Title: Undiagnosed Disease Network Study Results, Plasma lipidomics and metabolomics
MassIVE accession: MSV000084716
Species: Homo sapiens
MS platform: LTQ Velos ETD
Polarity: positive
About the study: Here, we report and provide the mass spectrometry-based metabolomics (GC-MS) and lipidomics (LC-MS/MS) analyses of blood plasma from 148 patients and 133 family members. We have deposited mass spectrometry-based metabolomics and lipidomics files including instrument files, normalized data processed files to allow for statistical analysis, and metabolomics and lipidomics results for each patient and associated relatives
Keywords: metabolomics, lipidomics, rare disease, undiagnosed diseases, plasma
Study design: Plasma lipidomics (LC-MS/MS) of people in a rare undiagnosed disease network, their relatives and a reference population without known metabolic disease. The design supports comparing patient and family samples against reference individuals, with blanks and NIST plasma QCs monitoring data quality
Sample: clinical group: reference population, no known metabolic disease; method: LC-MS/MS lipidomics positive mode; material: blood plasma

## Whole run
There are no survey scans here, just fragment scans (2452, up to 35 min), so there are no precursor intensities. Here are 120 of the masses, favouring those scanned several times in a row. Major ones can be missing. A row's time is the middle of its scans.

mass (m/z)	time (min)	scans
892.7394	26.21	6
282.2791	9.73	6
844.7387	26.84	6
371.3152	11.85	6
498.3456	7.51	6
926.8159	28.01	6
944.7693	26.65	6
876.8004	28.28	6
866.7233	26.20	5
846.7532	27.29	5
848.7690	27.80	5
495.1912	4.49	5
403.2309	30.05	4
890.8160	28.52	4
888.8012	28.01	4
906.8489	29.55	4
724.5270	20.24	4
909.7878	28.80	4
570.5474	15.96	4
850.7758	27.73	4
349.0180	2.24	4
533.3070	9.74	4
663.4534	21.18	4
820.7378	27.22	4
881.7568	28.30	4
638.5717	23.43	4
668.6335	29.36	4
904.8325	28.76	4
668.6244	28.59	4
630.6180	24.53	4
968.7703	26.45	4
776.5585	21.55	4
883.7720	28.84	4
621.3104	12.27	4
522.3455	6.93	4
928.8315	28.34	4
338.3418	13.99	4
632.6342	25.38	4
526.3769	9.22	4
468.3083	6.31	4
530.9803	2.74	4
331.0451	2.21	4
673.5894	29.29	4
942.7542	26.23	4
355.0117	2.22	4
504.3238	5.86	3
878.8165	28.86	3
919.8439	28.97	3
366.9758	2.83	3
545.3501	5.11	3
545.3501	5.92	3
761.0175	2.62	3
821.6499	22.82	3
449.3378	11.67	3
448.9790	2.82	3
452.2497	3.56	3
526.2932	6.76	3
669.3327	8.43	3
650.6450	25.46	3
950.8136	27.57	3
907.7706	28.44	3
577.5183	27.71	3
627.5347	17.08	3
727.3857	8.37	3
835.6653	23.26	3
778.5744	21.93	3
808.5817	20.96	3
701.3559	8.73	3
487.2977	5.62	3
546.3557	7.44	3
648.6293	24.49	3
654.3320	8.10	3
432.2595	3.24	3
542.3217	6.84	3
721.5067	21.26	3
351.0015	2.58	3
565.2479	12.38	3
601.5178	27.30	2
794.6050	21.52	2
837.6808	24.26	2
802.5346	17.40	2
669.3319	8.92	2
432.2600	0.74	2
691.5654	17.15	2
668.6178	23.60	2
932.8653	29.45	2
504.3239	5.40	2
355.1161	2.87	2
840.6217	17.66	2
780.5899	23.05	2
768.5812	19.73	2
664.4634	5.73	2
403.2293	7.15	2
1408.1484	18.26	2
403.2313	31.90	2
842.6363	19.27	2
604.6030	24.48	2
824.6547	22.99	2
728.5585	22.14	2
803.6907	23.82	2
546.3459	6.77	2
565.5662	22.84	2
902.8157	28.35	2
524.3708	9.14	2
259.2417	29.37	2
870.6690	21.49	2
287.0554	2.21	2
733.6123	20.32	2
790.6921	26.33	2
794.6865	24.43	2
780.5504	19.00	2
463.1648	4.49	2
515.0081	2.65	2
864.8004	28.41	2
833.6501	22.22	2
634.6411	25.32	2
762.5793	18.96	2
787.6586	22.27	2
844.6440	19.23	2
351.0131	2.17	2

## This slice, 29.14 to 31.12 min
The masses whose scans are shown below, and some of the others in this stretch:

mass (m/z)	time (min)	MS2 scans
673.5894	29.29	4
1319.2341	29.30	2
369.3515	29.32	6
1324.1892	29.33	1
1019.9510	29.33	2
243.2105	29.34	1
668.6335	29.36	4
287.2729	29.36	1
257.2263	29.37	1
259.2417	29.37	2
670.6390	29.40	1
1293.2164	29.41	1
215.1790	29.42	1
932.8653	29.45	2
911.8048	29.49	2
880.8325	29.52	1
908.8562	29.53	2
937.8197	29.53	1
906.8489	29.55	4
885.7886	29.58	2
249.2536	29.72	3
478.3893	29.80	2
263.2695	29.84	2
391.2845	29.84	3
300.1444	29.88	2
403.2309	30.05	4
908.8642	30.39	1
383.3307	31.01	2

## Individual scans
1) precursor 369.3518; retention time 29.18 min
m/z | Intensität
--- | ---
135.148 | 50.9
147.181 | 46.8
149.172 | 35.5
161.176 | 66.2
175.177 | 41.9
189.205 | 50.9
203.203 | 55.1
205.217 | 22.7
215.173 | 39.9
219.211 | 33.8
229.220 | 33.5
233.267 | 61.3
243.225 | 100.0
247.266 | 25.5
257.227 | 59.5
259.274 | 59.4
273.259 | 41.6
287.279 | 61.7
Low-mass fragments fit 161.176 C7H21N4+. No formula scored well. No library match.

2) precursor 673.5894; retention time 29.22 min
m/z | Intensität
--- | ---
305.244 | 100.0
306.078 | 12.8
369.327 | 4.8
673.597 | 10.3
Ion formula probably C45H78NaO2+. A better scan would help confirm this.

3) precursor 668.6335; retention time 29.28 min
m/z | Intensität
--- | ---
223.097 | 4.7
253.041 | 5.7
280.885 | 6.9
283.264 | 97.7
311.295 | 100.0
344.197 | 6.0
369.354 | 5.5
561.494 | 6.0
Probably CE 18:1, C45H78O2, as [M+NH4]+.
Peak formulas, by exact mass: 311.295 C20H39O2+ | 283.264 C18H35O2+

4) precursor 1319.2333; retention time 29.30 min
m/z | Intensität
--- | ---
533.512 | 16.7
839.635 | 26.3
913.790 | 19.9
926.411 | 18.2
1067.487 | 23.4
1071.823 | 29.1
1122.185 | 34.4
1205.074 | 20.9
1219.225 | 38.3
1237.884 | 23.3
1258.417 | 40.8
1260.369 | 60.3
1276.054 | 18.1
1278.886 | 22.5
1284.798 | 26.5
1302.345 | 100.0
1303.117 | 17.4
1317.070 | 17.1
Ion formula probably C90H160NO4+. Another ion of the same compound would help confirm this. Much of the strong signal is not assigned to this ion.

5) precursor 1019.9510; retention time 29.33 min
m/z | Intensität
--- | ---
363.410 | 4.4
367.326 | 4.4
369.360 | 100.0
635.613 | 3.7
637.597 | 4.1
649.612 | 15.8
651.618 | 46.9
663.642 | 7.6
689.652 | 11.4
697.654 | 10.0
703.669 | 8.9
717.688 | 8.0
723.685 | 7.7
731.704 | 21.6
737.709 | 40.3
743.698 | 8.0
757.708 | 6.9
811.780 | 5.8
Ion formula probably C72H123O2+. A better scan would help confirm this. Much of the strong signal is not assigned to this ion.

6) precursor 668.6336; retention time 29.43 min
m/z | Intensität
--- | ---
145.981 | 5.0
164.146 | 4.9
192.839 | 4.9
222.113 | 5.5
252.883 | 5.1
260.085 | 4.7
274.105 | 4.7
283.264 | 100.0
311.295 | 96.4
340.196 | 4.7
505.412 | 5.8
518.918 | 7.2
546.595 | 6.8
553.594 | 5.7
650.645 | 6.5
Tentatively the lipid CE 18:1 (C45H78O2, [M+NH4]+).
Peak formulas, by exact mass: 553.594 C37H77O2+ | 311.295 C20H39O2+ | 283.264 C18H35O2+

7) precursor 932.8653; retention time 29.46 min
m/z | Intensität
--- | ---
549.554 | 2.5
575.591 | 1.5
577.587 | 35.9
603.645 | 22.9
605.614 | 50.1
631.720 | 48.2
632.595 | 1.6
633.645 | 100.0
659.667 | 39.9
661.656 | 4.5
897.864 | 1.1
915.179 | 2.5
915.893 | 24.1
Ion formula probably C59H114NO6+.

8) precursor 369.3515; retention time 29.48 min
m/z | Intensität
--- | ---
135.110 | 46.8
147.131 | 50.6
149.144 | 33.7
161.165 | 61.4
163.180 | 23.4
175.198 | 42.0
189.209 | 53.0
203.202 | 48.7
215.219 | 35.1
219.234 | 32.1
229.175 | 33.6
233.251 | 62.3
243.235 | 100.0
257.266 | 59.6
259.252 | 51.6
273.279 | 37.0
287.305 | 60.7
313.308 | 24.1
Ion formula C27H45+; adduct and structure open. A better scan would help confirm this. Much of the strong signal is not assigned to this ion.

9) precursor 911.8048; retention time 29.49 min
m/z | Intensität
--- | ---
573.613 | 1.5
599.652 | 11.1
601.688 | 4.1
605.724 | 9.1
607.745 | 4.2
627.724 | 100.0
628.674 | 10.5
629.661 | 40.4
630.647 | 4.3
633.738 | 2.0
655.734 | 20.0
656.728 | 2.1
Ion formula C57H108NaO6+; adduct and structure open. A better scan would help confirm this.

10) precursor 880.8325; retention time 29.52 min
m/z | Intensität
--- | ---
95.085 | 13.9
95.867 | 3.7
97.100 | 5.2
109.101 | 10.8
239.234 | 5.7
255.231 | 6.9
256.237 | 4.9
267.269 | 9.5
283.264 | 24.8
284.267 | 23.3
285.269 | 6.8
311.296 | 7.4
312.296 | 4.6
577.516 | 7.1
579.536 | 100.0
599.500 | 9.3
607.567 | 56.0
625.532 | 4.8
Level 3: TG 52:0 | C55H106O6 | [M+NH4]+. Only the total of carbons and double bonds is known.
Peak formulas, by exact mass: 607.567 C39H75O4+ | 579.536 C37H71O4+ | 311.296 C20H39O2+ | 283.264 C18H35O2+ | 267.269 C18H35O+ | 255.231 C16H31O2+ | 109.101 C8H13+ | 97.100 C7H13+ | 95.085 C7H11+

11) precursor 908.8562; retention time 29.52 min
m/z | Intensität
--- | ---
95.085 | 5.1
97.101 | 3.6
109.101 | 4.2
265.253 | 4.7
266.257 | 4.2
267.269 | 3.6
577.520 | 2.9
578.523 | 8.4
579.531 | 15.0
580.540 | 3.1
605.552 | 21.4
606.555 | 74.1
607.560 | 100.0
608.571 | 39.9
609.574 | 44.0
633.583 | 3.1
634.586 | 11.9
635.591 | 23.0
Ion formula probably C57H112NO6+. The selected precursor is its M+2 isotope peak.

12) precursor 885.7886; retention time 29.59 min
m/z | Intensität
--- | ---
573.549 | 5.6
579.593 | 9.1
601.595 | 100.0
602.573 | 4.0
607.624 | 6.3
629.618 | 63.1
Appears at about the same time as scan 10, and the two masses fit one molecule, C55H106O6, as [M+NH4]+ there and [M+Na]+ here. So this ion is probably C55H106NaO6+.
Peak formulas, by exact mass: 601.595 C41H77O2+

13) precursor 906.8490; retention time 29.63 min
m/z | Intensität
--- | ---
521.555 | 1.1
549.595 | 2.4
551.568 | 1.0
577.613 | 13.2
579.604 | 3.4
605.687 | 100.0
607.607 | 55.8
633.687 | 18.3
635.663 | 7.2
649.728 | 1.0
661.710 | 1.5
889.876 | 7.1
Ion formula probably C57H112NO6+. A better scan would help confirm this.

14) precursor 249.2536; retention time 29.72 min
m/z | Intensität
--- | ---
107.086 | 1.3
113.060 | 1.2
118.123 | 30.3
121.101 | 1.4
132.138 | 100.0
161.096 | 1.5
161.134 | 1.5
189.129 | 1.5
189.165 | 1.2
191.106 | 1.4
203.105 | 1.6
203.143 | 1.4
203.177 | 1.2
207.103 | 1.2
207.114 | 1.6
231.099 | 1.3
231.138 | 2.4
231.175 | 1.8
Low-mass fragments fit 132.138 C7H18NO+, 118.123 C6H16NO+. No formula scored well. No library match.

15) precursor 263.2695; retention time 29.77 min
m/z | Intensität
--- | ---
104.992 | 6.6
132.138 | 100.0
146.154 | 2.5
Ion formula probably C14H35N2O2+.
Peak formulas, by exact mass: 132.138 C7H18NO+

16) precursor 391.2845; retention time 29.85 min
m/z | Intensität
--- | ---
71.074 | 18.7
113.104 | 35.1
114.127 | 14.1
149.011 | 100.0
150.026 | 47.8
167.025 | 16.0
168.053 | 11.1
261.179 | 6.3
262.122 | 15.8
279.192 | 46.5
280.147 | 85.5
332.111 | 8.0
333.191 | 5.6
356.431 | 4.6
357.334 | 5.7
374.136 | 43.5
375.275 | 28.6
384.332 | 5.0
Ion formula probably C24H39O4+. A better scan would help confirm this. Much of the strong signal is not assigned to this ion.

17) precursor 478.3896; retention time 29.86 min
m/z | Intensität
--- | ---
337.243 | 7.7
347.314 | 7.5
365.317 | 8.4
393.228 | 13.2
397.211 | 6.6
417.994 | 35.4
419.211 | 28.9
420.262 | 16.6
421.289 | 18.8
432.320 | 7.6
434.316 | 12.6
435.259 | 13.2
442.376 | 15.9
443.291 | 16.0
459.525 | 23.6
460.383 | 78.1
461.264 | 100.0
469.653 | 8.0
Ion formula probably C29H52NO4+. A better scan would help confirm this.

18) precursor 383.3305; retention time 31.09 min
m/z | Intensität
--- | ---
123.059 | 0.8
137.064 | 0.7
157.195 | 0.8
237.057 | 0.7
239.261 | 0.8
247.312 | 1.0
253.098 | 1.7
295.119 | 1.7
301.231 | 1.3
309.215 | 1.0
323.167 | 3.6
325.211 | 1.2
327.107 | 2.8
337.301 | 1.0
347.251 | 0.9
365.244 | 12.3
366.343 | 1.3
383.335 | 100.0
Low-mass fragments fit 157.195 C11H25+. No formula scored well. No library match.

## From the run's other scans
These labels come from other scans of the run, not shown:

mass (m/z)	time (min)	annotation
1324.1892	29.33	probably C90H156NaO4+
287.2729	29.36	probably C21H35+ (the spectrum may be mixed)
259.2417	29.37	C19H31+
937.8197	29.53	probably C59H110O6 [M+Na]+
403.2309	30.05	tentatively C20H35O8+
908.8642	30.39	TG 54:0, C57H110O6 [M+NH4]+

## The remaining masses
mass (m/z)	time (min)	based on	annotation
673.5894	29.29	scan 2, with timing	probably [M+Na]+ of the molecule that gives 668.6335 (likely CE 18:1)
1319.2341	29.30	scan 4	tentatively C90H160NO4+ (the spectrum may be mixed)
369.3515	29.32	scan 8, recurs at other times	probably C27H45+ (the spectrum may be mixed) (perhaps background, or a peak's tail)
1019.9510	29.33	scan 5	tentatively C72H123O2+ (the spectrum may be mixed)
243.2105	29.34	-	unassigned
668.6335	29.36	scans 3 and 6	likely CE 18:1, C45H78O2 [M+NH4]+
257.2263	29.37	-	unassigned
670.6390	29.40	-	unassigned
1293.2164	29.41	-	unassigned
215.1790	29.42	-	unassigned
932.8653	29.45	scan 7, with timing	probably [M+NH4]+ of the molecule that gives 937.8197 (C59H110O6)
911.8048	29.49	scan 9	probably C57H108NaO6+
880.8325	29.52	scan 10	TG 52:0, C55H106O6 [M+NH4]+
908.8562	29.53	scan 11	perhaps an isotope peak of C57H112NO6+
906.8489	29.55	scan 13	tentatively C57H112NO6+
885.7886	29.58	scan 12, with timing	probably [M+Na]+ of the molecule that gives 880.8325 (TG 52:0)
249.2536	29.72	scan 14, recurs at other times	unassigned (perhaps background, or a peak's tail)
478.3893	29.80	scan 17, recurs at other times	tentatively C29H52NO4+ (perhaps background, or a peak's tail)
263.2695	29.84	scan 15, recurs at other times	tentatively C14H35N2O2+ (perhaps background, or a peak's tail)
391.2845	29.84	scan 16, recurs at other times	tentatively C24H39O4+ (the spectrum may be mixed) (perhaps background, or a peak's tail)
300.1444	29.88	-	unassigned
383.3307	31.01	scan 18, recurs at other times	unassigned (perhaps background, or a peak's tail)

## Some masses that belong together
- At 29.36 min, 2 masses probably come from one molecule, likely CE 18:1 (C45H78O2): 668.6335 [M+NH4]+ and 673.5894 [M+Na]+.
- At 29.52 min, 2 masses probably come from one molecule, TG 52:0 (C55H106O6): 880.8325 [M+NH4]+ and 885.7886 [M+Na]+.
- At 29.53 min, 2 masses probably come from one molecule, C59H110O6: 937.8197 [M+Na]+ and 932.8653 [M+NH4]+.